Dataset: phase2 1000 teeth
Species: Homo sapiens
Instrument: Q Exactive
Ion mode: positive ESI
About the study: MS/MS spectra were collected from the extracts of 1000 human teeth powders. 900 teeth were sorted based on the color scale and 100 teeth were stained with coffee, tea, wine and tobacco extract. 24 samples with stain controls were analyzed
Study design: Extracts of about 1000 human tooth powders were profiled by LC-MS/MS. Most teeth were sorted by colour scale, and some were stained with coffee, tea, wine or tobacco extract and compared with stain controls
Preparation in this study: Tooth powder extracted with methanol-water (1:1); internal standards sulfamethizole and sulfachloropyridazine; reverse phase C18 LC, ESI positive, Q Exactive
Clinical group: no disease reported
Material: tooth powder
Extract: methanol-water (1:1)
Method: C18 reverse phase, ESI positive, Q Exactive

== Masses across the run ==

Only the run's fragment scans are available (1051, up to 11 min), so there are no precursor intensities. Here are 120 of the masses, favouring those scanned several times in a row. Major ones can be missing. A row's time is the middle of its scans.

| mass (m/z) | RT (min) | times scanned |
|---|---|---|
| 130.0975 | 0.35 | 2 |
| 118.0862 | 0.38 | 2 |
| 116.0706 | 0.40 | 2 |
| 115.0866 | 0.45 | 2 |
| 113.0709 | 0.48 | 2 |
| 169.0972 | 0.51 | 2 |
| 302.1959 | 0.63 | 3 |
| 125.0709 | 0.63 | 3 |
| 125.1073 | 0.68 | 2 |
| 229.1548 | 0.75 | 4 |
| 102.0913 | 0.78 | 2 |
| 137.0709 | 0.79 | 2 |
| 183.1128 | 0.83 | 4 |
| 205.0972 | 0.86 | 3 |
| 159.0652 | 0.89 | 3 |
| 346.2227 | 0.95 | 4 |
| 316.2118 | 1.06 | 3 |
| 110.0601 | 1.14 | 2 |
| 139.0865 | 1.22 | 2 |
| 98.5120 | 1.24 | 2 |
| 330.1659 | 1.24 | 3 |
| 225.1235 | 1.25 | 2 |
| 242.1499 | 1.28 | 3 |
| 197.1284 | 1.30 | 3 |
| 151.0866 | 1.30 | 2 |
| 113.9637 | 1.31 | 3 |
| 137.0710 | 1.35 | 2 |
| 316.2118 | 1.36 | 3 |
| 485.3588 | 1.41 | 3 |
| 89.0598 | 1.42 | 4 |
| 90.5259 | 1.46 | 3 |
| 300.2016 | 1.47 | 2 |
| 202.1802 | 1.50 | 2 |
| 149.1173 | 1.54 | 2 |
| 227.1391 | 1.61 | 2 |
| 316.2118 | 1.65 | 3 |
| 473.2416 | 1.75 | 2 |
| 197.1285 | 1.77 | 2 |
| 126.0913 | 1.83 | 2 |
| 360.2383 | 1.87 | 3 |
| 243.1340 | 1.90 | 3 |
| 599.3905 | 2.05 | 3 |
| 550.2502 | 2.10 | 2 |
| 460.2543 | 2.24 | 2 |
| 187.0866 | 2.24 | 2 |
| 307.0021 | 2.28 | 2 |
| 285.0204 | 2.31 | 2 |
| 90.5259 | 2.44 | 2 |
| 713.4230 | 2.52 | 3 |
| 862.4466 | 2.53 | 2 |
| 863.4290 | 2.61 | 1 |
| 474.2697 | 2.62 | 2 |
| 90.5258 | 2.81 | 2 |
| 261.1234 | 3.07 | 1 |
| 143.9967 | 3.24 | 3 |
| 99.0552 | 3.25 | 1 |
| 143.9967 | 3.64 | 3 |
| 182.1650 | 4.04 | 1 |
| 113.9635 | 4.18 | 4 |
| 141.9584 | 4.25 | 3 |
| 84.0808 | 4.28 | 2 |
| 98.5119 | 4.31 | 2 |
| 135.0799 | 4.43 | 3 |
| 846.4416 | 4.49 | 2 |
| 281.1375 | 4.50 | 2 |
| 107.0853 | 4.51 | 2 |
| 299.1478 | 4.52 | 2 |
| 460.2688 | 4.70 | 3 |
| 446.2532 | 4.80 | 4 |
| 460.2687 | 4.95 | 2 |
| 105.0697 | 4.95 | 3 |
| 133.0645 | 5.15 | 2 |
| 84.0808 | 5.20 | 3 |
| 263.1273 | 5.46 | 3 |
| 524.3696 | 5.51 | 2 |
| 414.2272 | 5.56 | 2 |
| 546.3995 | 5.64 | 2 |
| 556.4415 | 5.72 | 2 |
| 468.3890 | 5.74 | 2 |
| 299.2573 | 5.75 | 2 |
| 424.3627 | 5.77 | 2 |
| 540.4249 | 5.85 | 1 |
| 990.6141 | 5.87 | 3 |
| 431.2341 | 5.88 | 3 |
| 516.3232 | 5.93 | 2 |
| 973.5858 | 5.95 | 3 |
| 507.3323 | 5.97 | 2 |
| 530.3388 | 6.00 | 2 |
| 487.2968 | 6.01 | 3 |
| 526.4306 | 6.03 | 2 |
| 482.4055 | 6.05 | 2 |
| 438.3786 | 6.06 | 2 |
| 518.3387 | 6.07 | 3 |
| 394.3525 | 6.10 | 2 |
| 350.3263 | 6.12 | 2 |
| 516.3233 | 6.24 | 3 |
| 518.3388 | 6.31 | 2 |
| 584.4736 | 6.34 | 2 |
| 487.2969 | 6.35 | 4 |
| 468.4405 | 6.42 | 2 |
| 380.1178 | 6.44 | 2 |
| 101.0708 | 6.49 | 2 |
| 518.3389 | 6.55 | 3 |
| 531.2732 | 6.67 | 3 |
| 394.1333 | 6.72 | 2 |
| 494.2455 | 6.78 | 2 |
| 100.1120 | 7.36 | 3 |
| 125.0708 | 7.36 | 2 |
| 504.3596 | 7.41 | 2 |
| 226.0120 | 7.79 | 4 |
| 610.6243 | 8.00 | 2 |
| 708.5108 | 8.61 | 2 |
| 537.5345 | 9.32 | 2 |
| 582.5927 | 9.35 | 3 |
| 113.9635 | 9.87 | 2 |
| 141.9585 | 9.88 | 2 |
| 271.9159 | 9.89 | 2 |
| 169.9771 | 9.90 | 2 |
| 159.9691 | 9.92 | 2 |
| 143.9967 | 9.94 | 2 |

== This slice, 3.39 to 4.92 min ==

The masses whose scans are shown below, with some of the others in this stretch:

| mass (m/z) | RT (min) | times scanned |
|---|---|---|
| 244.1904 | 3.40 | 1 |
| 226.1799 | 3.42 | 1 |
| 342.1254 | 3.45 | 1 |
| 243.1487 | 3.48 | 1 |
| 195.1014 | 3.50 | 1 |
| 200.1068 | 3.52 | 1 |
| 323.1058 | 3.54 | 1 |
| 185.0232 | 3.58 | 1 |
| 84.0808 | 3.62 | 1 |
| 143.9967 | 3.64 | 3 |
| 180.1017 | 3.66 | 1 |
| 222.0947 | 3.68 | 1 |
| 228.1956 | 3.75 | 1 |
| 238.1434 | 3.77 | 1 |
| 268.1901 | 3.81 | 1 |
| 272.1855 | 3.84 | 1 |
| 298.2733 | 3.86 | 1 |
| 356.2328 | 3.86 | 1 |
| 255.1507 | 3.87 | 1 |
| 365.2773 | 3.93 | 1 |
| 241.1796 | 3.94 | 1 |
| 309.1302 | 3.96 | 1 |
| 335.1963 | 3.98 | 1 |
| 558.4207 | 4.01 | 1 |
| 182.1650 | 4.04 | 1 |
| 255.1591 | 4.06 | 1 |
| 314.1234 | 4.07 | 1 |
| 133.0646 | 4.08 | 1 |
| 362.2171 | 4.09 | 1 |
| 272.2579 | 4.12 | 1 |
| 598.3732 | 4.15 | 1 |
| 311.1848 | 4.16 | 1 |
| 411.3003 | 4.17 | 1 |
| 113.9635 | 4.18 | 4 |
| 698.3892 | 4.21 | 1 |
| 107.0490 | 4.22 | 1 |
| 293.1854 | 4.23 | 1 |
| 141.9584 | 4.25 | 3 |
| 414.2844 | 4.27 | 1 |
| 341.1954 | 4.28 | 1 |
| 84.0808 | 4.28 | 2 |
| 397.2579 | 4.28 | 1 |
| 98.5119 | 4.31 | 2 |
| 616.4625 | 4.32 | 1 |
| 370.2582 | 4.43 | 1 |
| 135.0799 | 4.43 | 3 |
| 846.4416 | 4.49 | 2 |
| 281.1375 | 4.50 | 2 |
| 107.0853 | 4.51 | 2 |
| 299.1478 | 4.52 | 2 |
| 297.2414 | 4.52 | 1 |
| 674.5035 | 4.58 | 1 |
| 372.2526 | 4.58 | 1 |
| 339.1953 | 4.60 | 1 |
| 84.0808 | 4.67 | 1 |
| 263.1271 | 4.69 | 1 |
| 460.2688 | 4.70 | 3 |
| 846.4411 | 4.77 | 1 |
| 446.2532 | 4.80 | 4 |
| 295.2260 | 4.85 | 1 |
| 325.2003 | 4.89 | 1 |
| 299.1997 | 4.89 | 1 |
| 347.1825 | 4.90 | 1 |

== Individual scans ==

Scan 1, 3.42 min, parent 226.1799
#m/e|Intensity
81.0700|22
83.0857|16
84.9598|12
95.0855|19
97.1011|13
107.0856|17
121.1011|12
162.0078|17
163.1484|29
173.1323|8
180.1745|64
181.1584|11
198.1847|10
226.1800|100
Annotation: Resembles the [M+H-H2O]+ spectrum of Brassylic acid (O=C(O)CCCCCCCCCCCC(=O)O, m/z 227.1642); the precursor differs by +HN -O. (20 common, 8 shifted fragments) That gives C13H24NO2+. Treat the relationship as a lead only.
Assigned peaks:
m/z 81.0700 C6H9+
m/z 83.0857 C6H11+
m/z 95.0855 C7H11+
m/z 97.1011 C7H13+
m/z 107.0856 C8H11+
m/z 121.1011 C9H13+
m/z 163.1484 C12H19+
m/z 173.1323 C13H17+
m/z 180.1745 C12H22N+
m/z 181.1584 C12H21O+
m/z 226.1800 C13H24NO2+ precursor

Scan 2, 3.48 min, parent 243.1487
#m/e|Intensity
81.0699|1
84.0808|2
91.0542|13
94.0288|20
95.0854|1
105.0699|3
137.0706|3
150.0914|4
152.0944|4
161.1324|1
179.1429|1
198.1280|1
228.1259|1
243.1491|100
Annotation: C15H19N2O+; most likely C15H18N2O as [M+H]+. No structure assigned. Estimated probability 0.95.
Assigned peaks:
m/z 81.0699 C6H9+
m/z 84.0808 C5H10N+
m/z 91.0542 C7H7+
m/z 94.0288 C5H4NO+
m/z 95.0854 C7H11+
m/z 105.0699 C8H9+
m/z 137.0706 C7H9N2O+
m/z 150.0914 C9H12NO+
m/z 152.0944 C8H12N2O+•
m/z 161.1324 C12H17+
m/z 198.1280 C14H16N+
m/z 243.1491 C15H19N2O+ precursor
Ranked candidates for C15H18N2O [M+H]+:
CC(C)C=C1N=C(CCc2ccccc2)NC1=O (in silico), p=13%
not listed, p=87%

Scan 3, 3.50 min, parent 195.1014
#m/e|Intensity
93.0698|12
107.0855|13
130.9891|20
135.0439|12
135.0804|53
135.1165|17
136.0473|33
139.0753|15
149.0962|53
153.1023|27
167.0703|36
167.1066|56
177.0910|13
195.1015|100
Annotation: C11H15O3+; most likely C11H14O3 as [M+H]+. No structure assigned. Estimated probability 0.82.
Assigned peaks:
m/z 93.0698 C7H9+
m/z 107.0855 C8H11+
m/z 135.0439 C8H7O2+
m/z 135.0804 C9H11O+
m/z 139.0753 C8H11O2+
m/z 149.0962 C10H13O+
m/z 167.0703 C9H11O3+
m/z 167.1066 C10H15O2+
m/z 177.0910 C11H13O2+
m/z 195.1015 C11H15O3+ precursor

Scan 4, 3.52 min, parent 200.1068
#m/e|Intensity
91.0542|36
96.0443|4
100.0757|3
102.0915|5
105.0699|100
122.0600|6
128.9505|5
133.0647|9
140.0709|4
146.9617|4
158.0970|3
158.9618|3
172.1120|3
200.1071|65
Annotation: Ion formula C13H14NO+; adduct and structure open. Estimated probability 1.00.
Assigned peaks:
m/z 91.0542 C7H7+
m/z 105.0699 C8H9+
m/z 122.0600 C7H8NO+
m/z 133.0647 C9H9O+
m/z 200.1071 C13H14NO+ precursor

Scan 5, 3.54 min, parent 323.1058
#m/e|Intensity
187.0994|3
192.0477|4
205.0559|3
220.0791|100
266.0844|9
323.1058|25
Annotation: C15H19N2O4S+; most likely C15H18N2O4S as [M+H]+. No structure assigned. Estimated probability 0.78. Likely class: Carboxylic acids and derivatives.
Assigned peaks:
m/z 192.0477 C10H10NOS+
m/z 220.0791 C12H14NOS+
m/z 266.0844 C13H16NO3S+
m/z 323.1058 C15H19N2O4S+ precursor

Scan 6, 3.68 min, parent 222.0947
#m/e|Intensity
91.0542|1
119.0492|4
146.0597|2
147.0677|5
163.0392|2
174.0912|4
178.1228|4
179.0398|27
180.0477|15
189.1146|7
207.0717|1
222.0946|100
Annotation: C12H16NOS+; most likely C12H15NOS as [M+H]+. No structure assigned. Estimated probability 0.98.
Assigned peaks:
m/z 91.0542 C7H7+
m/z 119.0492 C8H7O+
m/z 146.0597 C9H8NO+
m/z 147.0677 C9H9NO+•
m/z 174.0912 C11H12NO+
m/z 178.1228 C11H16NO+
m/z 179.0398 C9H9NOS+•
m/z 180.0477 C9H10NOS+
m/z 189.1146 C12H15NO+•
m/z 222.0946 C12H16NOS+ precursor

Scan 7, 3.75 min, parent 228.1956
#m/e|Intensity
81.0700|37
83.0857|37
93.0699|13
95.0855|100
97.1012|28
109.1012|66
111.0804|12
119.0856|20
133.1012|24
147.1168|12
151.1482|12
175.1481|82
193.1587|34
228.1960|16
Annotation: Ion formula C13H26NO2+; adduct and structure open. Estimated probability 1.00.
Assigned peaks:
m/z 81.0700 C6H9+
m/z 83.0857 C6H11+
m/z 93.0699 C7H9+
m/z 95.0855 C7H11+
m/z 97.1012 C7H13+
m/z 109.1012 C8H13+
m/z 111.0804 C7H11O+
m/z 119.0856 C9H11+
m/z 133.1012 C10H13+
m/z 147.1168 C11H15+
m/z 151.1482 C11H19+
m/z 175.1481 C13H19+
m/z 193.1587 C13H21O+
m/z 228.1960 C13H26NO2+ precursor

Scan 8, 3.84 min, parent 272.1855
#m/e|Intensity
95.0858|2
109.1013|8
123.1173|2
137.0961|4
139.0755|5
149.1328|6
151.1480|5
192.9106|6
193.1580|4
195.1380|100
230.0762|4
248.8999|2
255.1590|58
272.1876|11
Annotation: Ion formula C14H26NO4+; adduct and structure open. Estimated probability 1.00.
Assigned peaks:
m/z 109.1013 C8H13+
m/z 139.0755 C8H11O2+
m/z 149.1328 C11H17+
m/z 151.1480 C11H19+
m/z 195.1380 C12H19O2+
m/z 255.1590 C14H23O4+
m/z 272.1876 C14H26NO4+ precursor

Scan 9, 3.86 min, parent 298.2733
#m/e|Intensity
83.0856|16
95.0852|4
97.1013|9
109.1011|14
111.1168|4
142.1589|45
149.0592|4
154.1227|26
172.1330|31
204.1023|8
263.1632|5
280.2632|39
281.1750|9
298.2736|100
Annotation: Ion formula C18H36NO2+; adduct and structure open. Estimated probability 0.99.
Assigned peaks:
m/z 83.0856 C6H11+
m/z 95.0852 C7H11+
m/z 97.1013 C7H13+
m/z 109.1011 C8H13+
m/z 111.1168 C8H15+
m/z 142.1589 C9H20N+
m/z 154.1227 C9H16NO+
m/z 172.1330 C9H18NO2+
m/z 280.2632 C18H34NO+
m/z 298.2736 C18H36NO2+ precursor

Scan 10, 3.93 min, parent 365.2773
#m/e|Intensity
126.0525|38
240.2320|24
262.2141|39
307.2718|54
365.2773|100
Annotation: [M+Na]+ of C19H38N2O3: Lauramidopropyl betaine, CCCCCCCCCCCC(=O)NCCC[N+](C)(C)CC(=O)[O-], or an isomer much like it. Estimated probability 0.94. Likely class: Carboxylic acids and derivatives.
Assigned peaks:
m/z 126.0525 C4H9NNaO2+
m/z 240.2320 C15H30NO+
m/z 262.2141 C15H29NNaO+
m/z 307.2718 C17H36N2NaO+
m/z 365.2773 C19H38N2NaO3+ precursor

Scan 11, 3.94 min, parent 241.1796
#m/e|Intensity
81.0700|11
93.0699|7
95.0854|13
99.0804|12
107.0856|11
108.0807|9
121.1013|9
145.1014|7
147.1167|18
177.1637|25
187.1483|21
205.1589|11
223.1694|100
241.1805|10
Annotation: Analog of FA 18:2;O; mass difference -56.0626, -C4H8. (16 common, 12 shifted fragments) Likely C14H24O3, observed as [M+H]+. Likely change: C4H8 fewer (shorter chain). The scaffold is a hypothesis.
Assigned peaks:
m/z 81.0700 C6H9+
m/z 93.0699 C7H9+
m/z 95.0854 C7H11+
m/z 99.0804 C6H11O+
m/z 107.0856 C8H11+
m/z 121.1013 C9H13+
m/z 145.1014 C11H13+
m/z 147.1167 C11H15+
m/z 177.1637 C13H21+
m/z 187.1483 C14H19+
m/z 205.1589 C14H21O+
m/z 223.1694 C14H23O2+
m/z 241.1805 C14H25O3+ precursor

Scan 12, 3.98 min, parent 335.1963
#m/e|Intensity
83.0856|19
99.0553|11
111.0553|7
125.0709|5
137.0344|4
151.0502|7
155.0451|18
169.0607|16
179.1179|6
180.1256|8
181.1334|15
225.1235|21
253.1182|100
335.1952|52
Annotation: C18H27N2O4+; most likely C18H26N2O4 as [M+H]+. No structure assigned. Estimated probability 0.96.
Assigned peaks:
m/z 83.0856 C6H11+
m/z 99.0553 C4H7N2O+
m/z 111.0553 C5H7N2O+
m/z 125.0709 C6H9N2O+
m/z 151.0502 C7H7N2O2+
m/z 155.0451 C6H7N2O3+
m/z 169.0607 C7H9N2O3+
m/z 179.1179 C10H15N2O+
m/z 181.1334 C10H17N2O+
m/z 225.1235 C11H17N2O3+
m/z 253.1182 C12H17N2O4+
m/z 335.1952 C18H27N2O4+ precursor

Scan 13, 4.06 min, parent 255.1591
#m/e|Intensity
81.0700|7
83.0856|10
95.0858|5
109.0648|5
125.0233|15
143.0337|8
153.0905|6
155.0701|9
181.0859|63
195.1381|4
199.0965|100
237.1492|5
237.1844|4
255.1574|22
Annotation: Ion formula C14H23O4+; adduct and structure open. Estimated probability 0.99.
Assigned peaks:
m/z 81.0700 C6H9+
m/z 83.0856 C6H11+
m/z 95.0858 C7H11+
m/z 109.0648 C7H9O+
m/z 125.0233 C6H5O3+
m/z 143.0337 C6H7O4+
m/z 153.0905 C9H13O2+
m/z 155.0701 C8H11O3+
m/z 181.0859 C10H13O3+
m/z 195.1381 C12H19O2+
m/z 199.0965 C10H15O4+
m/z 237.1492 C14H21O3+
m/z 255.1574 C14H23O4+ precursor

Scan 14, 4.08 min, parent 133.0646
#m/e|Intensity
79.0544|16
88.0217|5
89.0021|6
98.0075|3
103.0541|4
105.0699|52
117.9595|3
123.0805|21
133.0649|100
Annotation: Ion formula C9H9O+; adduct and structure open. Estimated probability 1.00. Likely class: Benzene and substituted derivatives.
Assigned peaks:
m/z 79.0544 C6H7+
m/z 103.0541 C8H7+
m/z 105.0699 C8H9+
m/z 133.0649 C9H9O+ precursor

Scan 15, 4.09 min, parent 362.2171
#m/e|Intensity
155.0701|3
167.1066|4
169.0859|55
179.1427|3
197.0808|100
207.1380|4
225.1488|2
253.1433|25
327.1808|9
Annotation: C17H32NO7+; most likely C17H28O7 as [M+NH4]+. No structure assigned. Estimated probability 0.83.
Assigned peaks:
m/z 167.1066 C10H15O2+
m/z 169.0859 C9H13O3+
m/z 197.0808 C10H13O4+
m/z 253.1433 C14H21O4+
m/z 327.1808 C17H27O6+

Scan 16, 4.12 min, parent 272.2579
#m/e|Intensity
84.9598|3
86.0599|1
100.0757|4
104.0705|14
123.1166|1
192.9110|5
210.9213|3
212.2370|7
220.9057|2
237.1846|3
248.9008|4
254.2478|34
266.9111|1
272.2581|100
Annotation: Ion formula C16H34NO2+; adduct and structure open. Estimated probability 1.00.
Assigned peaks:
m/z 100.0757 C5H10NO+
m/z 104.0705 C4H10NO2+
m/z 212.2370 C14H30N+
m/z 254.2478 C16H32NO+
m/z 272.2581 C16H34NO2+ precursor

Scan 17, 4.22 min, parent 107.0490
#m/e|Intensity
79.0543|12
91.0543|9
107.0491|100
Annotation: Ion formula C7H7O+; adduct and structure open. Estimated probability 1.00.
Assigned peaks:
m/z 79.0543 C6H7+
m/z 107.0491 C7H7O+ precursor

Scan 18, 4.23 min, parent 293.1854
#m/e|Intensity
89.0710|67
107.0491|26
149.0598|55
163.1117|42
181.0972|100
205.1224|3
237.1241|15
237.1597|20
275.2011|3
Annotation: C16H25N2O3+; most likely C16H24N2O3 as [M+H]+. No structure assigned. Estimated probability 0.94. Likely class: Benzene and substituted derivatives.
Assigned peaks:
m/z 89.0710 C3H9N2O+
m/z 107.0491 C7H7O+
m/z 149.0598 C9H9O2+
m/z 163.1117 C11H15O+
m/z 181.0972 C9H13N2O2+
m/z 237.1241 C12H17N2O3+
m/z 237.1597 C13H21N2O2+
Ranked candidates for C16H24N2O3 [M+H]+:
CCC(=O)NNC(=O)CCc1ccc(O)c(C(C)(C)C)c1 (in silico), p=19%
not listed, p=81%

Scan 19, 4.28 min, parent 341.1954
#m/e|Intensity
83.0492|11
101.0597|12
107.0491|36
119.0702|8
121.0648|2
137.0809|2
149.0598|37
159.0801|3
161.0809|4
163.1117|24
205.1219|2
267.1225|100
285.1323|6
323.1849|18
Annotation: Ion formula C18H29O6+; adduct and structure open. Estimated probability 1.00. Likely class: Benzene and substituted derivatives.
Assigned peaks:
m/z 83.0492 C5H7O+
m/z 101.0597 C5H9O2+
m/z 107.0491 C7H7O+
m/z 119.0702 C5H11O3+
m/z 149.0598 C9H9O2+
m/z 163.1117 C11H15O+
m/z 267.1225 C14H19O5+
m/z 285.1323 C14H21O6+
m/z 323.1849 C18H27O5+

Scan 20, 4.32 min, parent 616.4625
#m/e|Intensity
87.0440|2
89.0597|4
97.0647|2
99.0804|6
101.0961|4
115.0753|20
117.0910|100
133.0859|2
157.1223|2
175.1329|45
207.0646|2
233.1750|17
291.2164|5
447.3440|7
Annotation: [M+NH4]+ of C30H62O11: PPG (10), CC(O)COC(C)COC(C)COC(C)COC(C)COC(C)COC(C)COC(C)COC(C)COC(C)CO, or an isomer much like it. Estimated probability 0.94. Likely class: Organooxygen compounds.
Assigned peaks:
m/z 99.0804 C6H11O+
m/z 101.0961 C6H13O+
m/z 115.0753 C6H11O2+
m/z 117.0910 C6H13O2+
m/z 175.1329 C9H19O3+
m/z 233.1750 C12H25O4+
m/z 291.2164 C15H31O5+
Ranked candidates for C30H62O11 [M+NH4]+:
PPG (10), CC(O)COC(C)COC(C)COC(C)COC(C)COC(C)COC(C)COC(C)COC(C)COC(C)CO, p=48%
CC(O)COC(C)COC(C)COC(C)COC(C)COCC(C)OCC(C)OCC(C)OCC(C)OCC(C)O, p=10%
not listed, p=42%

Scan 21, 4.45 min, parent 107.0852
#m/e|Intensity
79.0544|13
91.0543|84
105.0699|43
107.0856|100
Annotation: Ion formula C8H11+; adduct and structure open. Estimated probability 1.00.
Assigned peaks:
m/z 79.0544 C6H7+
m/z 91.0543 C7H7+
m/z 107.0856 C8H11+ precursor
Ranked candidates for C8H12O [M+H-H2O]+:
2,5-dimethylcyclohexa-2,4-dien-1-ol, CC1=CC=C(C)C(O)C1, p=7%
1,5-dimethylcyclohexa-2,4-dien-1-ol, CC1=CC=CC(C)(O)C1, p=6%
1,4-dimethylcyclohexa-2,4-dien-1-ol, CC1=CCC(C)(O)C=C1, p=5%
not listed, p=82%

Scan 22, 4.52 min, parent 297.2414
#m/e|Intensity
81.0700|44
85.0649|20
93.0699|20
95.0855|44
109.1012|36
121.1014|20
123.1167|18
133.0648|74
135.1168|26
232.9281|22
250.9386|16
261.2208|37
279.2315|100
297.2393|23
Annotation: Ion formula C18H33O3+; adduct and structure open. Estimated probability 1.00.
Assigned peaks:
m/z 81.0700 C6H9+
m/z 85.0649 C5H9O+
m/z 93.0699 C7H9+
m/z 95.0855 C7H11+
m/z 109.1012 C8H13+
m/z 121.1014 C9H13+
m/z 123.1167 C9H15+
m/z 133.0648 C9H9O+
m/z 135.1168 C10H15+
m/z 261.2208 C18H29O+
m/z 279.2315 C18H31O2+
m/z 297.2393 C18H33O3+ precursor

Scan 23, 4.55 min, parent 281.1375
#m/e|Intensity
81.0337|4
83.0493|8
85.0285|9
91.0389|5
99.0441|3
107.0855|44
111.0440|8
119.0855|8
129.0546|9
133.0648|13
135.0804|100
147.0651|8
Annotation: Ion formula C15H21O5+; adduct and structure open. Estimated probability 0.99.
Assigned peaks:
m/z 81.0337 C5H5O+
m/z 83.0493 C5H7O+
m/z 85.0285 C4H5O2+
m/z 91.0389 C3H7O3+
m/z 107.0855 C8H11+
m/z 111.0440 C6H7O2+
m/z 119.0855 C9H11+
m/z 129.0546 C6H9O3+
m/z 133.0648 C9H9O+
m/z 135.0804 C9H11O+
m/z 147.0651 C6H11O4+

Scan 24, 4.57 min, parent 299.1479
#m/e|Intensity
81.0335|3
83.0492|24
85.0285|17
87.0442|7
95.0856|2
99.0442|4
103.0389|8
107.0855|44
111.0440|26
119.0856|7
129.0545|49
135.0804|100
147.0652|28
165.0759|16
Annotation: C15H23O6+; most likely C15H22O6 as [M+H]+. No structure assigned. Estimated probability 0.98.
Assigned peaks:
m/z 83.0492 C5H7O+
m/z 85.0285 C4H5O2+
m/z 87.0442 C4H7O2+
m/z 99.0442 C5H7O2+
m/z 103.0389 C4H7O3+
m/z 107.0855 C8H11+
m/z 111.0440 C6H7O2+
m/z 119.0856 C9H11+
m/z 129.0545 C6H9O3+
m/z 135.0804 C9H11O+
m/z 147.0652 C6H11O4+
m/z 165.0759 C6H13O5+
Ranked candidates for C15H22O6 [M+H]+:
Cc1ccc(C2OCC(O)C(C(O)C(O)CO)O2)cc1C, p=11%
Cc1ccc(C2OC(CO)C(O)C(C(O)CO)O2)cc1C, p=8%
Cc1ccc(C2OCC(O)C(C(O)C(O)CO)O2)c(C)c1, p=6%
not listed, p=75%

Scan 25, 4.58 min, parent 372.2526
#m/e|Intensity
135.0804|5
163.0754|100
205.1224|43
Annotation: Ion formula C23H34NO3+; adduct and structure open. Estimated probability 1.00.
Assigned peaks:
m/z 135.0804 C9H11O+
m/z 163.0754 C10H11O2+
m/z 205.1224 C13H17O2+

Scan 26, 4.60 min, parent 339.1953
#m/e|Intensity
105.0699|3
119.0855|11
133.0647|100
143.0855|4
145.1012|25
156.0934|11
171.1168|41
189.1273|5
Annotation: Ion formula C22H27O3+; adduct and structure open. Estimated probability 1.00. Likely class: Benzene and substituted derivatives.
Assigned peaks:
m/z 119.0855 C9H11+
m/z 133.0647 C9H9O+
m/z 145.1012 C11H13+
m/z 156.0934 C12H12+•
m/z 171.1168 C13H15+
m/z 189.1273 C13H17O+

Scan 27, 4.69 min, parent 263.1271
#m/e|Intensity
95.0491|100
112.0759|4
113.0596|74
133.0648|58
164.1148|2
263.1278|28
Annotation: Ion formula C15H19O4+; adduct and structure open. Estimated probability 1.00.
Assigned peaks:
m/z 95.0491 C6H7O+
m/z 113.0596 C6H9O2+
m/z 133.0648 C9H9O+
m/z 263.1278 C15H19O4+ precursor

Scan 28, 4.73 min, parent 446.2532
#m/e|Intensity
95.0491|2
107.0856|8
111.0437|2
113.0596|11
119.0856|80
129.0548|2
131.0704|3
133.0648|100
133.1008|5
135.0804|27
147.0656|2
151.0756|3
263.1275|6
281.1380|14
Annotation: C25H36NO6+; most likely C25H32O6 as [M+NH4]+. No structure assigned. Estimated probability 0.96.
Assigned peaks:
m/z 107.0856 C8H11+
m/z 113.0596 C6H9O2+
m/z 119.0856 C9H11+
m/z 133.0648 C9H9O+
m/z 133.1008 C10H13+
m/z 135.0804 C9H11O+
m/z 263.1275 C15H19O4+
m/z 281.1380 C15H21O5+
Ranked candidates for C25H32O6 [M+NH4]+:
Cc1ccc(C2OC3COC(c4ccc(C(C)C)cc4)OC3C(C(O)CO)O2)cc1C, p=19%
Cc1ccc(C2OCC3OC(c4ccc(C(C)C)cc4)OC(C(O)CO)C3O2)cc1C, p=10%
Cc1ccc(C2OC(C(O)CO)C3OC(c4ccc(C)c(C)c4)OC(C)C3O2)cc1C, p=5%
not listed, p=66%

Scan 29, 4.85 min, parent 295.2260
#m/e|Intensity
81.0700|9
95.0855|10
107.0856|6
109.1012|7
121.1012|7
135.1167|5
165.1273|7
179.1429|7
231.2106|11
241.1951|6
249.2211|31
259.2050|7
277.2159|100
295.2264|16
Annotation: C18H31O3+; most likely C18H30O3 as [M+H]+. No structure assigned. Estimated probability 0.88.
Assigned peaks:
m/z 81.0700 C6H9+
m/z 95.0855 C7H11+
m/z 107.0856 C8H11+
m/z 109.1012 C8H13+
m/z 121.1012 C9H13+
m/z 135.1167 C10H15+
m/z 165.1273 C11H17O+
m/z 179.1429 C12H19O+
m/z 231.2106 C17H27+
m/z 241.1951 C18H25+
m/z 249.2211 C17H29O+
m/z 259.2050 C18H27O+
m/z 277.2159 C18H29O2+
m/z 295.2264 C18H31O3+ precursor
Ranked candidates for C18H30O3 [M+H]+:
13-(3-oxocyclopenten-1-yl)tridecanoic acid, O=C(O)CCCCCCCCCCCCC1=CC(=O)CC1, p=8%
CCCCCC1=C(CCCCCCCC(=O)O)CCC1=O (in silico), p=4%
8-((1R,5S)-2-oxo-5-pentylcyclopent-3-en-1-yl)octanoic acid, CCCCCC1C=CC(=O)C1CCCCCCCC(=O)O, p=4%
not listed, p=84%

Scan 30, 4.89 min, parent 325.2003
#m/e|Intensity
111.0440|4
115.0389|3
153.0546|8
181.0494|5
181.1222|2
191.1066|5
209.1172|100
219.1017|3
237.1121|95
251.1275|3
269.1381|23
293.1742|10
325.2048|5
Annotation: Ion formula probably C18H29O5+. Estimated probability 0.84.
Assigned peaks:
m/z 111.0440 C6H7O2+
m/z 153.0546 C8H9O3+
m/z 181.0494 C9H9O4+
m/z 191.1066 C12H15O2+
m/z 209.1172 C12H17O3+
m/z 237.1121 C13H17O4+
m/z 269.1381 C14H21O5+
m/z 293.1742 C17H25O4+

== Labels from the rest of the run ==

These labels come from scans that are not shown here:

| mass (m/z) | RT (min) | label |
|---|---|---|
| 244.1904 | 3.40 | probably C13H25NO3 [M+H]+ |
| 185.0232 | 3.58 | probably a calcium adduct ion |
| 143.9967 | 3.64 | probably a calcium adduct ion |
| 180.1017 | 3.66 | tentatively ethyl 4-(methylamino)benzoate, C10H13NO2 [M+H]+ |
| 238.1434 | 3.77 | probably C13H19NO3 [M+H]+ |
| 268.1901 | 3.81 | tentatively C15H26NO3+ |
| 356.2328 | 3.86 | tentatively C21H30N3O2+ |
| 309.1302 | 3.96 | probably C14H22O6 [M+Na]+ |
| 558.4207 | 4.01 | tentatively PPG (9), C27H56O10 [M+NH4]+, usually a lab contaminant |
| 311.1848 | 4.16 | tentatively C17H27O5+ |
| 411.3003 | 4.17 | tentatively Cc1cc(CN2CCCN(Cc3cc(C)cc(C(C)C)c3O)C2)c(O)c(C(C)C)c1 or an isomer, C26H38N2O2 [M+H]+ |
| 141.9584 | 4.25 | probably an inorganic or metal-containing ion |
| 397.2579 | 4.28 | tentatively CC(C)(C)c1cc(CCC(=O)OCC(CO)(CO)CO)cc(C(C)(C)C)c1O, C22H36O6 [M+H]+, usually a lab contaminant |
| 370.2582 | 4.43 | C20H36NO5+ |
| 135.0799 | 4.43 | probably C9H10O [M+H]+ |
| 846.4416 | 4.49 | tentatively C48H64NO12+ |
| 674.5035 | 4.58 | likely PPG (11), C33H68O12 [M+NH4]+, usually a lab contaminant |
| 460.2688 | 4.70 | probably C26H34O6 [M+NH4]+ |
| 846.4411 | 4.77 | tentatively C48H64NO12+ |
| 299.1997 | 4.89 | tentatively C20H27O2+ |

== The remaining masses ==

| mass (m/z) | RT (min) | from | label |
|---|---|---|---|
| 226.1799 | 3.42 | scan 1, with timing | probably [M+H-H2O]+ of the molecule that gives 244.1904 (C13H25NO3) |
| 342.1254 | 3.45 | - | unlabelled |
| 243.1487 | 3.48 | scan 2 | probably C15H18N2O [M+H]+ |
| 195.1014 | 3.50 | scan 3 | probably C11H14O3 [M+H]+ |
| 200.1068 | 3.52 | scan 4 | C13H14NO+ |
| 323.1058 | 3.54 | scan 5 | probably C15H18N2O4S [M+H]+ |
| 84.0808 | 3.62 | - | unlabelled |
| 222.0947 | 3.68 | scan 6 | probably C12H15NOS [M+H]+ |
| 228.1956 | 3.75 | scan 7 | C13H26NO2+ |
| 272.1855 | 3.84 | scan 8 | C14H26NO4+ |
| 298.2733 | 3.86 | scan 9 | C18H36NO2+ |
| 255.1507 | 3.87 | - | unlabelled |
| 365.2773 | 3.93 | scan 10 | Lauramidopropyl betaine or an isomer, C19H38N2O3 [M+Na]+, usually a lab contaminant |
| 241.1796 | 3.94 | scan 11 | probably C14H24O3 [M+H]+ |
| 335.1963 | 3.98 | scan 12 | probably C18H26N2O4 [M+H]+ |
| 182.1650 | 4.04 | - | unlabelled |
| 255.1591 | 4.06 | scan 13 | C14H23O4+ |
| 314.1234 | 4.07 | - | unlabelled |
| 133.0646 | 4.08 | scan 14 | C9H9O+ |
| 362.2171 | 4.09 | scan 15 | probably C17H28O7 [M+NH4]+ |
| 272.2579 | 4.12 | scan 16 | C16H34NO2+ |
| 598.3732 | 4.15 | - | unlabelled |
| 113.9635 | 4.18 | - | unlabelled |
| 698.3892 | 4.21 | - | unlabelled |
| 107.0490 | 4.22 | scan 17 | C7H7O+ |
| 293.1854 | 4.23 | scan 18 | probably C16H24N2O3 [M+H]+ |
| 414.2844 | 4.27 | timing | probably [M+NH4]+ of the molecule that gives 397.2579 (C22H36O6), usually a lab contaminant |
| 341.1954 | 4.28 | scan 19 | C18H29O6+ |
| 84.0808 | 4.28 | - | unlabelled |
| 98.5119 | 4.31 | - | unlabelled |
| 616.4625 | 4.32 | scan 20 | PPG (10) or an isomer, C30H62O11 [M+NH4]+, usually a lab contaminant |
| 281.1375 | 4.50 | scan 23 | C15H21O5+ |
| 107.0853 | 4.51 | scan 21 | C8H11+ |
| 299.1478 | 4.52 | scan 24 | probably C15H22O6 [M+H]+ |
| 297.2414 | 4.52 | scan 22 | C18H33O3+ |
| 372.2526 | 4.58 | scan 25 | C23H34NO3+ |
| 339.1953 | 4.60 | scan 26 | C22H27O3+ |
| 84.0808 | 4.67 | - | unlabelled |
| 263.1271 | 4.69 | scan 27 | C15H19O4+ |
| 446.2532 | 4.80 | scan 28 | probably C25H32O6 [M+NH4]+ |
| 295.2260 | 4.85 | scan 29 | probably C18H30O3 [M+H]+ |
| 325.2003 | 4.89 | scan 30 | tentatively C18H29O5+ |
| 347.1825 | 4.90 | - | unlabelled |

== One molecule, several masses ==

- At 3.40 min, 2 masses probably come from one molecule, C13H25NO3: 244.1904 [M+H]+ and 226.1799 [M+H-H2O]+.
- At 4.28 min, 2 masses probably come from one molecule, tentatively CC(C)(C)c1cc(CCC(=O)OCC(CO)(CO)CO)cc(C(C)(C)C)c1O (C22H36O6), usually a lab contaminant: 397.2579 [M+H]+ and 414.2844 [M+NH4]+.